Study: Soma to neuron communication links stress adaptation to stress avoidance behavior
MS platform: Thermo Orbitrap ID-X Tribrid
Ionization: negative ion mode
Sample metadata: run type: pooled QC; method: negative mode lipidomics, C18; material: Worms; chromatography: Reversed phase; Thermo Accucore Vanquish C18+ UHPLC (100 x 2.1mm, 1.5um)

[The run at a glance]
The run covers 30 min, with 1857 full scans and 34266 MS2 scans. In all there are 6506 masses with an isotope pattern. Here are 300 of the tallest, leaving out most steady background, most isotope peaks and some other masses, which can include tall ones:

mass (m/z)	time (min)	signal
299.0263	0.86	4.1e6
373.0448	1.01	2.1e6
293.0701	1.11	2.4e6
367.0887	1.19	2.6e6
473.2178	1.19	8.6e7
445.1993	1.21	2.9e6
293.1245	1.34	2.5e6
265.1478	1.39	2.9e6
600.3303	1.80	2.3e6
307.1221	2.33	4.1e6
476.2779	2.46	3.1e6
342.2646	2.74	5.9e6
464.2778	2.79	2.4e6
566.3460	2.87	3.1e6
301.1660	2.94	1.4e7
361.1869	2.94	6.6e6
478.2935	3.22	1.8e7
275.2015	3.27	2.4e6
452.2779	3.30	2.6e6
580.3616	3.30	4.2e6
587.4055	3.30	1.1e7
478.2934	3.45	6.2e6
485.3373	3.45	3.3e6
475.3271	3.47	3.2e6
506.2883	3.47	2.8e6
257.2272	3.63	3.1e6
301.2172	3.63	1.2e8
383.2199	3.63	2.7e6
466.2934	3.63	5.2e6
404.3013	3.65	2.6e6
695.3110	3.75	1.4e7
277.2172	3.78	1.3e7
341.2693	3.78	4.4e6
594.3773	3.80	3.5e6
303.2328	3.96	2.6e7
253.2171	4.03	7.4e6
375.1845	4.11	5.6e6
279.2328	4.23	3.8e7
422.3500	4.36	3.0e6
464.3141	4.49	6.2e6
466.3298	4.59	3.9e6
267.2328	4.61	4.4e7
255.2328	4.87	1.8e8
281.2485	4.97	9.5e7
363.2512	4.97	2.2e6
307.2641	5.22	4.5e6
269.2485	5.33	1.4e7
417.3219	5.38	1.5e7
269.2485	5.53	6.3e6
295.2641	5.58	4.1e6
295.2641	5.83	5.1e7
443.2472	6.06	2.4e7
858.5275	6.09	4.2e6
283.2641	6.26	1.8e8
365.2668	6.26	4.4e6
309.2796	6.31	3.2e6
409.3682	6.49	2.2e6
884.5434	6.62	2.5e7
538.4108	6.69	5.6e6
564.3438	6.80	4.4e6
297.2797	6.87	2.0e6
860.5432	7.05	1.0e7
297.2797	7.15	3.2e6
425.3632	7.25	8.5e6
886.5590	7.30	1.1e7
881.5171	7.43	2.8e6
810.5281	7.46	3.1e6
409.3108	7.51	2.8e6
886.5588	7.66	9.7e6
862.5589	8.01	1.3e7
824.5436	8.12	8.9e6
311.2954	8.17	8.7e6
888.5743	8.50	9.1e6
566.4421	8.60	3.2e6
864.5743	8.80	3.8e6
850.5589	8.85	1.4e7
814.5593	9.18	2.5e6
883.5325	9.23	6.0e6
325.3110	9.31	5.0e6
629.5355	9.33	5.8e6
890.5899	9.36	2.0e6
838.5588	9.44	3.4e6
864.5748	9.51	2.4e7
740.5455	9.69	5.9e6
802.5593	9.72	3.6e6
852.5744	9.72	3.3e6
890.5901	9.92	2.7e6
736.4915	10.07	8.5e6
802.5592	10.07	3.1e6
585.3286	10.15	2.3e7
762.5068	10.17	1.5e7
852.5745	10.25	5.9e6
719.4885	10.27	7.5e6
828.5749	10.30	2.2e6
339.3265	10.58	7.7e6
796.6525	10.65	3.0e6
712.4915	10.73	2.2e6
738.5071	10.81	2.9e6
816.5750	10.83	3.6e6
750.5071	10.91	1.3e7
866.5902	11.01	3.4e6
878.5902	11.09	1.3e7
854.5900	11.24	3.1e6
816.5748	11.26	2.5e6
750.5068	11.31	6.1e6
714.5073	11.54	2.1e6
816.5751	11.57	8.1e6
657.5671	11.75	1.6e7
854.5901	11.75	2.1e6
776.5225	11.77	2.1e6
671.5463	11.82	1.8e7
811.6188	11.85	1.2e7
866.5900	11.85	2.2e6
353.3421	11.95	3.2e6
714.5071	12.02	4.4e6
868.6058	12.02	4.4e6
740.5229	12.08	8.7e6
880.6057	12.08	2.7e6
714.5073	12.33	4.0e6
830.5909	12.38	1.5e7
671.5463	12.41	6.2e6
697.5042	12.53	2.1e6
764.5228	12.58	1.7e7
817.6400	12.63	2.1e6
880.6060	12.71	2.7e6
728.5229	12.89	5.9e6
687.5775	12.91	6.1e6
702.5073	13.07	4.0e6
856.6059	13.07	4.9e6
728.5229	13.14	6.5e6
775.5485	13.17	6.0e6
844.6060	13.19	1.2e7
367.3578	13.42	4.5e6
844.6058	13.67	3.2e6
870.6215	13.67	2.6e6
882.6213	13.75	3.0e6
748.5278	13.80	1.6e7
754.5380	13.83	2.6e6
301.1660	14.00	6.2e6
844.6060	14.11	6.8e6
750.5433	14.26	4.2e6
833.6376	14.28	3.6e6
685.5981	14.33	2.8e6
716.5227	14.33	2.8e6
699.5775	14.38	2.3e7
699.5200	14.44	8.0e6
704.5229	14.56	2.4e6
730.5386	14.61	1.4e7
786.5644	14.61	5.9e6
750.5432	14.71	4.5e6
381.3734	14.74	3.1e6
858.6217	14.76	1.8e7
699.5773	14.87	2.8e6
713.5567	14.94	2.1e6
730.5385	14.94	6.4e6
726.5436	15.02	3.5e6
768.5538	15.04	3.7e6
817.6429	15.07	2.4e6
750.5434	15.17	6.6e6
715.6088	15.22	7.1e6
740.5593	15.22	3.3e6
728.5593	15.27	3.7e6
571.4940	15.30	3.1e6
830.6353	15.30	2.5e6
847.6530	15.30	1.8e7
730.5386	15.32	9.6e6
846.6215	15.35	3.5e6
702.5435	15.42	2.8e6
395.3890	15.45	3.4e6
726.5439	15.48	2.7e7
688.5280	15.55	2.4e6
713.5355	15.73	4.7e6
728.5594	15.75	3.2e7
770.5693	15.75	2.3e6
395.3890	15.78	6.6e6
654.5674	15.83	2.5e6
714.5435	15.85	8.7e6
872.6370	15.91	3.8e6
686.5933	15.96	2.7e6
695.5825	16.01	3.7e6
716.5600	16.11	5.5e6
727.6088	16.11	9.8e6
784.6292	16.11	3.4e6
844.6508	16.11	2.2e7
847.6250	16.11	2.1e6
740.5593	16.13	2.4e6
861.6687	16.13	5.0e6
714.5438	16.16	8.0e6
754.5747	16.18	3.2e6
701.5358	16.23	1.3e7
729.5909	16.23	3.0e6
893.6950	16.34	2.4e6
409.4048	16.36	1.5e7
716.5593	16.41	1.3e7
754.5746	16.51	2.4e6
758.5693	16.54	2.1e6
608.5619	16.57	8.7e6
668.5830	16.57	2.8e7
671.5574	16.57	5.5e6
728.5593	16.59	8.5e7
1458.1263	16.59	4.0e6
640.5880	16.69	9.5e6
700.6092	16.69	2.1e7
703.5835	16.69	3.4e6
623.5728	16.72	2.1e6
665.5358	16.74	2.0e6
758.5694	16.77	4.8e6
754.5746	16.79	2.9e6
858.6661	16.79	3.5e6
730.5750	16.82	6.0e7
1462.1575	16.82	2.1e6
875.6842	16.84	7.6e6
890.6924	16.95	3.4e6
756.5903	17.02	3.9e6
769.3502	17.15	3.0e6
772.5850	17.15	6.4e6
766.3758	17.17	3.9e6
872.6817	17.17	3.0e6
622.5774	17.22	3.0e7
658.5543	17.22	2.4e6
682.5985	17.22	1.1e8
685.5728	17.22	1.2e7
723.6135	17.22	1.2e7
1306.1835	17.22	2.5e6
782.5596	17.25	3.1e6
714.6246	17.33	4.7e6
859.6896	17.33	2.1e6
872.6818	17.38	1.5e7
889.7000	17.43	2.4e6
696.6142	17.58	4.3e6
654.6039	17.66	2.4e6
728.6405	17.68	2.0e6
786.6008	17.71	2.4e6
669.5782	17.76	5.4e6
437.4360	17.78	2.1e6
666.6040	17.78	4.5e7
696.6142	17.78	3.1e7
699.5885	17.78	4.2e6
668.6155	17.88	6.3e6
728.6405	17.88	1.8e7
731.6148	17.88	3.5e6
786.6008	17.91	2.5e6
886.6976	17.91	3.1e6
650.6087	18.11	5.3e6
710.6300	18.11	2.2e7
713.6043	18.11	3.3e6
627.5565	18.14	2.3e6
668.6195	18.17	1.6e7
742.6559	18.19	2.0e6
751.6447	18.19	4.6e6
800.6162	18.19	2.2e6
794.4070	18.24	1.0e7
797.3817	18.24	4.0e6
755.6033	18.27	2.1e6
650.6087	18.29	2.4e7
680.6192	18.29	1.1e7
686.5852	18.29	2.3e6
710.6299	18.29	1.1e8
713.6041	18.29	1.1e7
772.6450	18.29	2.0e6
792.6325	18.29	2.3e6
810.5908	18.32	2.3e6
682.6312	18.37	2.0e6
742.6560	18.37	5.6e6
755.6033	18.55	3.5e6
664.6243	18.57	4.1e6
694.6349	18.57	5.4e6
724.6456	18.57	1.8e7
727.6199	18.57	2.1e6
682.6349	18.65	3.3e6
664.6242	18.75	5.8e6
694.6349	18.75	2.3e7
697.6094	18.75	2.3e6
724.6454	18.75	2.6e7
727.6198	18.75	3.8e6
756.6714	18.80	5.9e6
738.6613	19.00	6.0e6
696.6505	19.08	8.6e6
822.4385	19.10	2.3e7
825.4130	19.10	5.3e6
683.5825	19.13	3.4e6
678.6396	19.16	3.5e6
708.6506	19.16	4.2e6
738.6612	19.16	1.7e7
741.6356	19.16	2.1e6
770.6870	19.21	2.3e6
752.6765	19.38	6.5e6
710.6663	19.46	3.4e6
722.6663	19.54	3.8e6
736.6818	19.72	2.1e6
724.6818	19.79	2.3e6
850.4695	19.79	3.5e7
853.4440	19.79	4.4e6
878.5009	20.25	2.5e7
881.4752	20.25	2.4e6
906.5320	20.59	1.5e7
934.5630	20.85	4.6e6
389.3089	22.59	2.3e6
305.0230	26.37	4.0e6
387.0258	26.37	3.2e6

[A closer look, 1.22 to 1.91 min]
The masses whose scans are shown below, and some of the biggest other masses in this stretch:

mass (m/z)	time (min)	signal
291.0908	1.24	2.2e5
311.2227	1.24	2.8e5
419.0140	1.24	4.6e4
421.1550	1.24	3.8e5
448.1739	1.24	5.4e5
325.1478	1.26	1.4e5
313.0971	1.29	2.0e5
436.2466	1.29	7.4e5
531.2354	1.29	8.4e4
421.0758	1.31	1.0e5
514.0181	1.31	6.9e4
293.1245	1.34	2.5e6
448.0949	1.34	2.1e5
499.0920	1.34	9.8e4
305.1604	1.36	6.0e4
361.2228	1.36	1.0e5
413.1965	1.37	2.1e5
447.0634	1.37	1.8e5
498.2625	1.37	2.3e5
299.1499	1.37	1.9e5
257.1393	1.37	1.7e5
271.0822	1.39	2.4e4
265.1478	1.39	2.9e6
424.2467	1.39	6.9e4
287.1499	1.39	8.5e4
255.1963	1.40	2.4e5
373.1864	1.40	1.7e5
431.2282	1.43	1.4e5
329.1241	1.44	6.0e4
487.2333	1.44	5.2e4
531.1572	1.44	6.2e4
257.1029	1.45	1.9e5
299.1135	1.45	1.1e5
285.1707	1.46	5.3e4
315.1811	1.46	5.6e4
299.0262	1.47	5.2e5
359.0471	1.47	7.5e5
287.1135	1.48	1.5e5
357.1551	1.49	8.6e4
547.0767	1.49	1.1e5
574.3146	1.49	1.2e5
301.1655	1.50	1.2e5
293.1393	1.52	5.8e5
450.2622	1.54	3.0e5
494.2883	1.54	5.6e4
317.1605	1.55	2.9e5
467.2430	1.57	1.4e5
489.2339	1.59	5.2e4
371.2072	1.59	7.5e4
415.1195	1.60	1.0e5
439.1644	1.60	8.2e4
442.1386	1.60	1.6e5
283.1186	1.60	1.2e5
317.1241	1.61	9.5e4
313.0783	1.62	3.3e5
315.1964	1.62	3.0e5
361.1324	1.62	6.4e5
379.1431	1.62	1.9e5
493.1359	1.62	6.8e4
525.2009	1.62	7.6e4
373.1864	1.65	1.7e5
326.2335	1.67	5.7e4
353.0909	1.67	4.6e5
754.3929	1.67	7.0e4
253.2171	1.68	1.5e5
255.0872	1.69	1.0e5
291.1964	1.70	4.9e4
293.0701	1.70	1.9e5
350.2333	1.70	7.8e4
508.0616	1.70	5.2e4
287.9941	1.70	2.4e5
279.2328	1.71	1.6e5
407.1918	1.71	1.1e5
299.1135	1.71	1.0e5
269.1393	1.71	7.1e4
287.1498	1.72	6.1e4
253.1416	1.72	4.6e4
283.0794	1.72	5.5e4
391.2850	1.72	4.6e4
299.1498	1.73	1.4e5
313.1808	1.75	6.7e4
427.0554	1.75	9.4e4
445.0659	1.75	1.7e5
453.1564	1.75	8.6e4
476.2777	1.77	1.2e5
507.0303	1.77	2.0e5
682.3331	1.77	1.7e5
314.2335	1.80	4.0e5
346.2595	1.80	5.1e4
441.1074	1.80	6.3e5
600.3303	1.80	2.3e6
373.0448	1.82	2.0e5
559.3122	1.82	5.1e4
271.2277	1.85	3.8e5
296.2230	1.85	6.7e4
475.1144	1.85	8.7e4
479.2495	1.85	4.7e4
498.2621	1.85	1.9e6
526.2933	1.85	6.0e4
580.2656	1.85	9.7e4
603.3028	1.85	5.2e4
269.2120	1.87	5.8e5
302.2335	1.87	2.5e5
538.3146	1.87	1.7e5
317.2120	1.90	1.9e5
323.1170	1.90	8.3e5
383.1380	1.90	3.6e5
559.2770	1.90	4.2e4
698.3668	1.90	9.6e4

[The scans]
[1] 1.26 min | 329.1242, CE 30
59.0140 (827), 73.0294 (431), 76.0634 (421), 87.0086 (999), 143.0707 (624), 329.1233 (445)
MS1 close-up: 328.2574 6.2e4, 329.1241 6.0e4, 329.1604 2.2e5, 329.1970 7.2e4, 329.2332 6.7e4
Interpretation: Tentative composition C15H21O8-. Confidence 0.64. The spectrum may be mixed.
Annotated peaks: 59.0140 C2H3O2-; 73.0294 C3H5O2-; 87.0086 C3H3O3-; 143.0707 C7H11O3-; 329.1233 precursor

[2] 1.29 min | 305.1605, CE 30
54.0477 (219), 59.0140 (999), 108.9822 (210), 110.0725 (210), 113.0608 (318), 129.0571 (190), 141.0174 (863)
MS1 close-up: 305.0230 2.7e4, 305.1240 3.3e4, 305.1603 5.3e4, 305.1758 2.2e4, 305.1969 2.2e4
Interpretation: Tentative composition C14H25O7-. This scan alone may not settle the call. Confidence 0.83. The spectrum may be mixed.
Annotated peaks: 59.0140 C2H3O2-; 113.0608 C6H9O2-

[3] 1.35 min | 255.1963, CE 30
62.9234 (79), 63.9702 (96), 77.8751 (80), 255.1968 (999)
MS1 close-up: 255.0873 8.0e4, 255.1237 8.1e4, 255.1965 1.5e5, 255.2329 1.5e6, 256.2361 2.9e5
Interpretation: Tentative composition C15H27O3-. This scan alone may not settle the call. The spectrum may be mixed.

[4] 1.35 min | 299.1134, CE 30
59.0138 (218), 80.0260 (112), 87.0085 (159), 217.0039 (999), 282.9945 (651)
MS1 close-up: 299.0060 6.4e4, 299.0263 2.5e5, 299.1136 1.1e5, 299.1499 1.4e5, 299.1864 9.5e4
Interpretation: Unknown. The spectrum may be mixed.

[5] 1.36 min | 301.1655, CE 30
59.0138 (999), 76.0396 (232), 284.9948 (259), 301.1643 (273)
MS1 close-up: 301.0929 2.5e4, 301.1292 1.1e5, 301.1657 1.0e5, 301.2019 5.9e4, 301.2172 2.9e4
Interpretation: Tentative composition C15H25O6-. Confidence 0.56. The spectrum may be mixed.
Annotated peaks: 59.0138 C2H3O2-; 301.1643 precursor

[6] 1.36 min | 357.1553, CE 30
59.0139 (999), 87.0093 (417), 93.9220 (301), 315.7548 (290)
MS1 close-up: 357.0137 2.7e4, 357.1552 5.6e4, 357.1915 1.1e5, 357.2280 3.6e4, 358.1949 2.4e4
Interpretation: Tentative composition C17H25O8-. Confidence 0.74. The spectrum may be mixed.
Annotated peaks: 59.0139 C2H3O2-; 87.0093 C3H3O3-

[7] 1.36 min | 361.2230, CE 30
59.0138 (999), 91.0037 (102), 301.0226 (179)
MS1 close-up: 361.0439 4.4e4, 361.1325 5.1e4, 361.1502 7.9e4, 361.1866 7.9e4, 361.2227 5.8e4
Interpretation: Tentative composition C18H33O7-. Confidence 0.90. The spectrum may be mixed.
Annotated peaks: 59.0138 C2H3O2-; 91.0037 C2H3O4-

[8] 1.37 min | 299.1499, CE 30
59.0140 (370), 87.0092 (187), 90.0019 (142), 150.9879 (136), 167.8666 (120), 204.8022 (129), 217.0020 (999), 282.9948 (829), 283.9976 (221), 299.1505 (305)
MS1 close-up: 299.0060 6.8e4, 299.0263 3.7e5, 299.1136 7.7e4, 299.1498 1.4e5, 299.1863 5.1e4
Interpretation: Tentative composition C15H23O6-. This ion alone may not settle the call. The spectrum may be mixed.

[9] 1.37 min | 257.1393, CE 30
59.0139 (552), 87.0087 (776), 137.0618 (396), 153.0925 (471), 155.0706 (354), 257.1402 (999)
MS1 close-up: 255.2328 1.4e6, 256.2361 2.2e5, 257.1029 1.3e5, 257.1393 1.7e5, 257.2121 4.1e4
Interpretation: Tentative composition C13H21O5-. Confidence 0.85. The spectrum may be mixed.
Annotated peaks: 59.0139 C2H3O2-; 87.0087 C3H3O3-; 153.0925 C9H13O2-; 155.0706 C8H11O3-; 257.1402 precursor

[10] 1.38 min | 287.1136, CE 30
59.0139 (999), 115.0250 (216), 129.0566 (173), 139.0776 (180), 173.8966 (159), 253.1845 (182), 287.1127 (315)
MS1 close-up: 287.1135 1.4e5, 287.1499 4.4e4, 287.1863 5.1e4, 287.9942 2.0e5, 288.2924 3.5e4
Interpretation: The ion is C13H19O7-. This scan alone may not settle the call. Confidence 0.95.
Annotated peaks: 59.0139 C2H3O2-; 129.0566 C6H9O3-; 287.1127 precursor

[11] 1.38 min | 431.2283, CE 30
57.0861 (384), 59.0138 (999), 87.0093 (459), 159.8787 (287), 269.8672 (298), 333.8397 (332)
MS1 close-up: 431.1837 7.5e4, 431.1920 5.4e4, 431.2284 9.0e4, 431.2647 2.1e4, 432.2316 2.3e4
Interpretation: Tentative composition C21H35O9-. This scan alone may not settle the call. Confidence 0.84. The spectrum may be mixed.
Annotated peaks: 59.0138 C2H3O2-; 87.0093 C3H3O3-

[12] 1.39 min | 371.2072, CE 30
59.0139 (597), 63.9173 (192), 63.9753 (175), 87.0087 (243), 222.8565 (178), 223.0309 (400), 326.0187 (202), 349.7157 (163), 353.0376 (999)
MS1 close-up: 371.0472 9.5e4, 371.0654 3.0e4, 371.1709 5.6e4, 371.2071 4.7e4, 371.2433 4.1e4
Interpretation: The ion is C19H31O7-. This scan alone may not settle the call. Some main peaks are unassigned, so the spectrum may be mixed. The spectrum may be mixed.

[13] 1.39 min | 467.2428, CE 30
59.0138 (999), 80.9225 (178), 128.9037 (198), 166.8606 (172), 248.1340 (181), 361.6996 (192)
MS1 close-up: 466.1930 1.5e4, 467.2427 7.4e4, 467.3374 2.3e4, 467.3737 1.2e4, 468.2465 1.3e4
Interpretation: Formula candidates: C22H36N4O5P-, score 0.29.

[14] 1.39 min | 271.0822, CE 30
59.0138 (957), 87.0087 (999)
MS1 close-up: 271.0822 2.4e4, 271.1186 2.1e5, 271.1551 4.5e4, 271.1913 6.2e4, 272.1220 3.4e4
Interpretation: The ion is C12H15O7-. Confidence 0.92.
Annotated peaks: 59.0138 C2H3O2-; 87.0087 C3H3O3-

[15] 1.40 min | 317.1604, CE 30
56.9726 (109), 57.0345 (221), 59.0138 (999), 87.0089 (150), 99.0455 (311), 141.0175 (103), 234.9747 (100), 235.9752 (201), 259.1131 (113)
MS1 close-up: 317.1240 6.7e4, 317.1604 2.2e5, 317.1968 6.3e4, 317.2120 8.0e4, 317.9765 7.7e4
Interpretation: Tentative composition C15H25O7-. Confidence 0.84. The spectrum may be mixed.
Annotated peaks: 57.0345 C3H5O-; 59.0138 C2H3O2-; 87.0089 C3H3O3-; 99.0455 C5H7O2-

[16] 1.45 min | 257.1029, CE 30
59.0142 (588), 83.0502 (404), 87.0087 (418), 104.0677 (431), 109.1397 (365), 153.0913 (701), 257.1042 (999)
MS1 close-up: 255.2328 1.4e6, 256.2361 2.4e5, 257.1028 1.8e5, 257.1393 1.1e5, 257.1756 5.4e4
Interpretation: Tentative composition C12H17O6-. Confidence 0.74. The spectrum may be mixed.
Annotated peaks: 59.0142 C2H3O2-; 83.0502 C5H7O-; 87.0087 C3H3O3-; 153.0913 C9H13O2-; 257.1042 precursor

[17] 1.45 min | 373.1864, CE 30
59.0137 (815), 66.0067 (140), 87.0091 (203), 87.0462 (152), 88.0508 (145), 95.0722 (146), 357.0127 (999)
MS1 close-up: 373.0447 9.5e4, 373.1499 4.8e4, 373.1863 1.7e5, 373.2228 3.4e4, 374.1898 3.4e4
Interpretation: Tentative composition C18H29O8-. This scan alone may not settle the call. The spectrum may be mixed.

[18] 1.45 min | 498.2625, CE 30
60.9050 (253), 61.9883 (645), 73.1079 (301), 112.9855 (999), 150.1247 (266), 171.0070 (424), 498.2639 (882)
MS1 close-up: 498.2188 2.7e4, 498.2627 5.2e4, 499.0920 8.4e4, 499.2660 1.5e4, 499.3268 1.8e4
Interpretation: Tentative composition C25H41NO7P-. This scan alone may not settle the call.

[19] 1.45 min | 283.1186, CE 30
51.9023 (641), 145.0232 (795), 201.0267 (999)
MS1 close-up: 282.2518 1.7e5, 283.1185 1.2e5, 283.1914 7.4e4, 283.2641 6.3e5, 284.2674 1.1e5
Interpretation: The ion is C14H19O6-. This scan alone may not settle the call. The spectrum may be mixed.

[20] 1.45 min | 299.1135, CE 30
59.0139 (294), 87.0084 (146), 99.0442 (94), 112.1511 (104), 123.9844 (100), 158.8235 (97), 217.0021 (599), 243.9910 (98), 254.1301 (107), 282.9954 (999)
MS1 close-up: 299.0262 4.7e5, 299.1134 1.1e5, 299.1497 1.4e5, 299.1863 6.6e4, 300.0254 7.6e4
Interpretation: No confident match or formula. The spectrum may be mixed.

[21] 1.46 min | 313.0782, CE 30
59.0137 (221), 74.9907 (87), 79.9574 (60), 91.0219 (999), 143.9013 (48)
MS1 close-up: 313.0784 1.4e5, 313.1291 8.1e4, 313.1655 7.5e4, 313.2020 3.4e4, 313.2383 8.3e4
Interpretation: Formula candidates: C11H21O6S2-, score 0.81. The first would be C11H22O6S2 as [M-H]-. Assuming C11H21O6S2-: peaks explained: 91.0219 C3H7OS-, 74.9907 C2H3OS-, 59.0137 C2H3O2-. The spectrum may be mixed.

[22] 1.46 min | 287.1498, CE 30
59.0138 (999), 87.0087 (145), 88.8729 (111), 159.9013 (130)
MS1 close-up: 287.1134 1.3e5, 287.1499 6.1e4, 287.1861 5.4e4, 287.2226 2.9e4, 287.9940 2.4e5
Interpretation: Likely formula C14H24O6 ([M-H]-, ion C14H23O6-). Confidence 0.75. The spectrum may be mixed.
Annotated peaks: 59.0138 C2H3O2-; 87.0087 C3H3O3-

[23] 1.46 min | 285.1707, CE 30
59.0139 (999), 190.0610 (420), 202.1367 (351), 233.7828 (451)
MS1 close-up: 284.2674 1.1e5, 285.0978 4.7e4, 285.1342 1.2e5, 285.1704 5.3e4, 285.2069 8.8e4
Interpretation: Tentative composition C15H25O5-. This scan alone may not settle the call. Confidence 0.89. The spectrum may be mixed.
Annotated peaks: 59.0139 C2H3O2-; 202.1367 C14H18O-•

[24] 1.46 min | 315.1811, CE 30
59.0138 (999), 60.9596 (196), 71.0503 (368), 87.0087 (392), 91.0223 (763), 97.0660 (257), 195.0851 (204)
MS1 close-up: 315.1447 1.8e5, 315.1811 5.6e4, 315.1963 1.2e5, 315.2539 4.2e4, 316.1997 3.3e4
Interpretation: Not annotated. The spectrum may be mixed.

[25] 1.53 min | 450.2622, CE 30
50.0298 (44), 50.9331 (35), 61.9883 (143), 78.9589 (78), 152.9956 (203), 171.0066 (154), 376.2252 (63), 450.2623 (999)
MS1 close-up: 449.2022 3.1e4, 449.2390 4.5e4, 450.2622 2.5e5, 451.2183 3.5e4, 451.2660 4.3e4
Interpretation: Tentative composition C21H41NO7P-. Confidence 0.76. Class: Glycerophospholipids.
Annotated peaks: 78.9589 O3P-; 152.9956 C3H6O5P-; 171.0066 C3H8O6P-; 376.2252 C18H35NO5P- loss of C3H6O2; 450.2623 precursor

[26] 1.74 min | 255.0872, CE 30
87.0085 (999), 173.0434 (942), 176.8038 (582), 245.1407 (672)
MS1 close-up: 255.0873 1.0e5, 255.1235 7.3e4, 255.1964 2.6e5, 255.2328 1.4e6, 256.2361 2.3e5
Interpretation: Tentative composition C12H15O6-. The spectrum may be mixed.

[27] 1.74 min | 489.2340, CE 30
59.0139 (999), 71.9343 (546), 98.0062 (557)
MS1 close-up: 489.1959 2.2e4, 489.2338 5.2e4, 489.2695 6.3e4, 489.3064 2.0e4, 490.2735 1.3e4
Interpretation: Tentative composition C23H37O11-. This ion alone may not settle the call. The spectrum may be mixed.

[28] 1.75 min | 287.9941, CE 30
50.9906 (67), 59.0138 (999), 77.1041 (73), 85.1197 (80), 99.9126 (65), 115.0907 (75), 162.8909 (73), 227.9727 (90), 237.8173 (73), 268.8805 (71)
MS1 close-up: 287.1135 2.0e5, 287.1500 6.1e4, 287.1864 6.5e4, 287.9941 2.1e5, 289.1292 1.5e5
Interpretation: Formula candidates: C6H11NO8PS-, score 0.26.

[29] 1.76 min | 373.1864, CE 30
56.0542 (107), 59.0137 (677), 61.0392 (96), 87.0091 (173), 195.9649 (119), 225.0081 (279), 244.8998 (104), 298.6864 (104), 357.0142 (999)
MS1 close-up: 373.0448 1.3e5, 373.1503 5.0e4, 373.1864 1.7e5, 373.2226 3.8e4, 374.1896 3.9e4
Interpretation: Tentative composition C18H29O8-. This scan alone may not settle the call. Some main peaks are unassigned, so the spectrum may be mixed. The spectrum may be mixed.

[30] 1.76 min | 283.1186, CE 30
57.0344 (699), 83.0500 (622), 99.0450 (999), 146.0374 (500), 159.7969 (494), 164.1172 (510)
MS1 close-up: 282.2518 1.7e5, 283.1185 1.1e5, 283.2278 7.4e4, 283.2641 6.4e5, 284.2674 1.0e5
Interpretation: The ion is C14H19O6-. This scan alone may not settle the call. Confidence 0.93. The spectrum may be mixed.
Annotated peaks: 57.0344 C3H5O-; 83.0500 C5H7O-; 99.0450 C5H7O2-; 146.0374 C9H6O2-•

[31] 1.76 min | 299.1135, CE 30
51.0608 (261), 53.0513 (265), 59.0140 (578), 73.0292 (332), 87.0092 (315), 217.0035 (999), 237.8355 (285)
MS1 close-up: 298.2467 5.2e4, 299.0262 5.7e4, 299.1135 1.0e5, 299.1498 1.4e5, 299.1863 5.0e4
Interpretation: The ion is C14H19O7-. This ion alone may not settle the call. The spectrum may be mixed.

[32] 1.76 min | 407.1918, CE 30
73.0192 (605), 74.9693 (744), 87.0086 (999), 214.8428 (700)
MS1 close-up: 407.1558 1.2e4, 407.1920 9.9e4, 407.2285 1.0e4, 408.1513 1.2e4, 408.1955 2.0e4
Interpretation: Tentative composition C18H31O10-. Some main peaks are unassigned, so the spectrum may be mixed.

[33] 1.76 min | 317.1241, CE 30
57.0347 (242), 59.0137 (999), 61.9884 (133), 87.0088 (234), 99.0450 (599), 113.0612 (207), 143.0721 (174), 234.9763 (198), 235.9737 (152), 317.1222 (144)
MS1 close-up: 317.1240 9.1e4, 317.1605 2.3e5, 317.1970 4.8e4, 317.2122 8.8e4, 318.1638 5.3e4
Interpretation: The ion is C14H21O8-. This scan alone may not settle the call. Confidence 0.96. The spectrum may be mixed.
Annotated peaks: 57.0347 C3H5O-; 59.0137 C2H3O2-; 87.0088 C3H3O3-; 99.0450 C5H7O2-; 113.0612 C6H9O2-; 143.0721 C7H11O3-; 317.1222 precursor

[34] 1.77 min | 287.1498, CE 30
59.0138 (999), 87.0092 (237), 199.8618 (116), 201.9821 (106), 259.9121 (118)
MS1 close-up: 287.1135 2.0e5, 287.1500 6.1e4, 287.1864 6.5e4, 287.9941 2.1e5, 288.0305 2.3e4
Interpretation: Likely formula C14H24O6 ([M-H]-, ion C14H23O6-). Confidence 0.75. The spectrum may be mixed.
Annotated peaks: 59.0138 C2H3O2-; 87.0092 C3H3O3-

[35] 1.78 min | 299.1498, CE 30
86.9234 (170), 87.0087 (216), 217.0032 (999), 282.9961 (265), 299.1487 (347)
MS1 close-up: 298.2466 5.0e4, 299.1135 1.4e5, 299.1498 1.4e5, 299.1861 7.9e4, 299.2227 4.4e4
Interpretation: Tentative composition C15H23O6-. This ion alone may not settle the call. The spectrum may be mixed.

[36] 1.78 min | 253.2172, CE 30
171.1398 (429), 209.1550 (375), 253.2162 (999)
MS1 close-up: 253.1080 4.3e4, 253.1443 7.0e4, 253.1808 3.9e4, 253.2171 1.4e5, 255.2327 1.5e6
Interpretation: Likely formula C16H30O2 ([M-H]-, ion C16H29O2-). This scan alone may not settle the call. Confidence 0.73. The spectrum may be mixed.
Annotated peaks: 171.1398 C10H19O2- loss of C6H10; 209.1550 C13H21O2- loss of C3H8; 253.2162 precursor

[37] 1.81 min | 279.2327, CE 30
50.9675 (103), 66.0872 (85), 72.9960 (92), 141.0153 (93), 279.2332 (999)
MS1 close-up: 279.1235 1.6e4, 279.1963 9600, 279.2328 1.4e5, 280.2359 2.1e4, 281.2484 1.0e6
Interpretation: Tentative composition C18H31O2-. This ion alone may not settle the call.

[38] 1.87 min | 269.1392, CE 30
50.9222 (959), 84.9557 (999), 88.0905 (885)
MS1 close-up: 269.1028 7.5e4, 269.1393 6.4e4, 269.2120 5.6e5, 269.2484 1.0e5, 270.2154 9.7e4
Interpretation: Tentative composition C14H21O5-. This scan alone may not settle the call. The spectrum may be mixed.

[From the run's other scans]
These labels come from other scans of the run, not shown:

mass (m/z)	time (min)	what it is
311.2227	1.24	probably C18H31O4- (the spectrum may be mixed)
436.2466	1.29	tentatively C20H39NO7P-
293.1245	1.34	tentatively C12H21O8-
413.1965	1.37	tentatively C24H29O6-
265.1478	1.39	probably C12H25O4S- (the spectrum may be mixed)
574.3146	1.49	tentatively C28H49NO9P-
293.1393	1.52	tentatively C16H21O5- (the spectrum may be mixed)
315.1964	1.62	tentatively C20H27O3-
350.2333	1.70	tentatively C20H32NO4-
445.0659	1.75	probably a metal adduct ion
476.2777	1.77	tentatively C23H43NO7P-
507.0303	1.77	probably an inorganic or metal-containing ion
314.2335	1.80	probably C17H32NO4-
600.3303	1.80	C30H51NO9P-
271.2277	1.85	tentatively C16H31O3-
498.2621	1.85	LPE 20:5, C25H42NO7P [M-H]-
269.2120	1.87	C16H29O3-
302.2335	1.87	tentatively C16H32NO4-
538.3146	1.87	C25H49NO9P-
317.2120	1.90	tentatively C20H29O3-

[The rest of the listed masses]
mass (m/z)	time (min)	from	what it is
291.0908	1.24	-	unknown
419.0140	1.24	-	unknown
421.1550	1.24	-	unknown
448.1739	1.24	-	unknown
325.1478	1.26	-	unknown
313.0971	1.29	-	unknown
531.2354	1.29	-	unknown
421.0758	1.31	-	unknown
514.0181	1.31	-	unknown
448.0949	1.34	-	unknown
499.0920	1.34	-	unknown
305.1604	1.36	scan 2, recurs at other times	tentatively C14H25O7- (the spectrum may be mixed) (perhaps background, or a peak's tail)
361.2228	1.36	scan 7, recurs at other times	tentatively C18H33O7- (the spectrum may be mixed) (perhaps background, or a peak's tail)
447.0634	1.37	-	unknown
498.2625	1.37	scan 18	tentatively C25H41NO7P-
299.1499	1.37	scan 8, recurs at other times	tentatively C15H23O6- (the spectrum may be mixed) (perhaps background, or a peak's tail)
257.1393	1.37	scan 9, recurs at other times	tentatively C13H21O5- (the spectrum may be mixed) (perhaps background, or a peak's tail)
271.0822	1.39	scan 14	C12H15O7-
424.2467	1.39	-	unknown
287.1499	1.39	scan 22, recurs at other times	probably C14H24O6 [M-H]- (the spectrum may be mixed) (perhaps background, or a peak's tail)
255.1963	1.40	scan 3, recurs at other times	tentatively C15H27O3- (the spectrum may be mixed) (perhaps background, or a peak's tail)
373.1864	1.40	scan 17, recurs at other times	tentatively C18H29O8- (the spectrum may be mixed) (perhaps background, or a peak's tail)
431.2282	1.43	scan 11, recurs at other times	tentatively C21H35O9- (the spectrum may be mixed) (perhaps background, or a peak's tail)
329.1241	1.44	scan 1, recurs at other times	tentatively C15H21O8- (the spectrum may be mixed) (perhaps background, or a peak's tail)
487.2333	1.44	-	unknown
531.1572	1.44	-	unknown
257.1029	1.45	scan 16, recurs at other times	tentatively C12H17O6- (the spectrum may be mixed) (perhaps background, or a peak's tail)
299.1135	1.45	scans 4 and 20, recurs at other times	unknown (perhaps background, or a peak's tail)
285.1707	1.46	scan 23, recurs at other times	tentatively C15H25O5- (the spectrum may be mixed) (perhaps background, or a peak's tail)
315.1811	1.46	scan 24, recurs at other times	unknown (perhaps background, or a peak's tail)
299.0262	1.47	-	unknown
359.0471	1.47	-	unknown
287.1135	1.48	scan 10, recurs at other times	probably C13H19O7- (perhaps background, or a peak's tail)
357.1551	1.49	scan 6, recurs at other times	tentatively C17H25O8- (the spectrum may be mixed) (perhaps background, or a peak's tail)
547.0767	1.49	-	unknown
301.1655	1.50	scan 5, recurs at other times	tentatively C15H25O6- (the spectrum may be mixed) (perhaps background, or a peak's tail)
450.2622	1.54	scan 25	tentatively C21H41NO7P-
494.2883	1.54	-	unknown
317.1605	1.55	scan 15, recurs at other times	tentatively C15H25O7- (the spectrum may be mixed) (perhaps background, or a peak's tail)
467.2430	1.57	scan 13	unknown
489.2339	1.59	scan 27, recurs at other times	tentatively C23H37O11- (the spectrum may be mixed) (perhaps background, or a peak's tail)
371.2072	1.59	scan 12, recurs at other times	probably C19H31O7- (the spectrum may be mixed) (perhaps background, or a peak's tail)
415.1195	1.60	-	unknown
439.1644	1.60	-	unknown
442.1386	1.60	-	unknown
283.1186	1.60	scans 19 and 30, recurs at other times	probably C14H19O6- (the spectrum may be mixed) (perhaps background, or a peak's tail)
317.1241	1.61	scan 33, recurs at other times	probably C14H21O8- (the spectrum may be mixed) (perhaps background, or a peak's tail)
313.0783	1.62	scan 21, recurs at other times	unknown (perhaps background, or a peak's tail)
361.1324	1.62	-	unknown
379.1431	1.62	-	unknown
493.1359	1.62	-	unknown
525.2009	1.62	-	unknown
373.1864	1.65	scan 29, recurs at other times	tentatively C18H29O8- (the spectrum may be mixed) (perhaps background, or a peak's tail)
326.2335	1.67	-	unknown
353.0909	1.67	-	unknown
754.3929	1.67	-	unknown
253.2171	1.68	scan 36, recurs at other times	probably C16H30O2 [M-H]- (the spectrum may be mixed) (perhaps background, or a peak's tail)
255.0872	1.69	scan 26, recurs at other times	tentatively C12H15O6- (the spectrum may be mixed) (perhaps background, or a peak's tail)
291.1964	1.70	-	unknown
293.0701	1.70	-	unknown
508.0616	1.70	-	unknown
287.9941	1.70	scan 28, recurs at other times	unknown (perhaps background, or a peak's tail)
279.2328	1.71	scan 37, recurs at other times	tentatively C18H31O2- (perhaps background, or a peak's tail)
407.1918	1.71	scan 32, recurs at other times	tentatively C18H31O10- (the spectrum may be mixed) (perhaps background, or a peak's tail)
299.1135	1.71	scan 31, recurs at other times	probably C14H19O7- (the spectrum may be mixed) (perhaps background, or a peak's tail)
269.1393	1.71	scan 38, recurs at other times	tentatively C14H21O5- (the spectrum may be mixed) (perhaps background, or a peak's tail)
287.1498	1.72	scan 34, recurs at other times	probably C14H24O6 [M-H]- (the spectrum may be mixed) (perhaps background, or a peak's tail)
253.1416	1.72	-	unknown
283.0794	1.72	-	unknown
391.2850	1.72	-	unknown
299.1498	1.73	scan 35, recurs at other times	tentatively C15H23O6- (the spectrum may be mixed) (perhaps background, or a peak's tail)
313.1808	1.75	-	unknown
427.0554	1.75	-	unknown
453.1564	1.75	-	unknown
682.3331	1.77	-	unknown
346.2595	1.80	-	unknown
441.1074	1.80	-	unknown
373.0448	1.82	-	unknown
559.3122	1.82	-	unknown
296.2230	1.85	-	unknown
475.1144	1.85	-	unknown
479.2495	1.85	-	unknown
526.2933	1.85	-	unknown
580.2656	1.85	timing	probably [M-H+CH3COONa]- of the molecule that gives 498.2621 (LPE 20:5)
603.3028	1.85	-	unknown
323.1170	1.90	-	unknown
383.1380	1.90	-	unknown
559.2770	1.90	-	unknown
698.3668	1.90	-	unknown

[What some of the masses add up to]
- At 1.85 min, 2 masses probably come from one molecule, LPE 20:5 (C25H42NO7P): 498.2621 [M-H]- and 580.2656 [M-H+CH3COONa]-.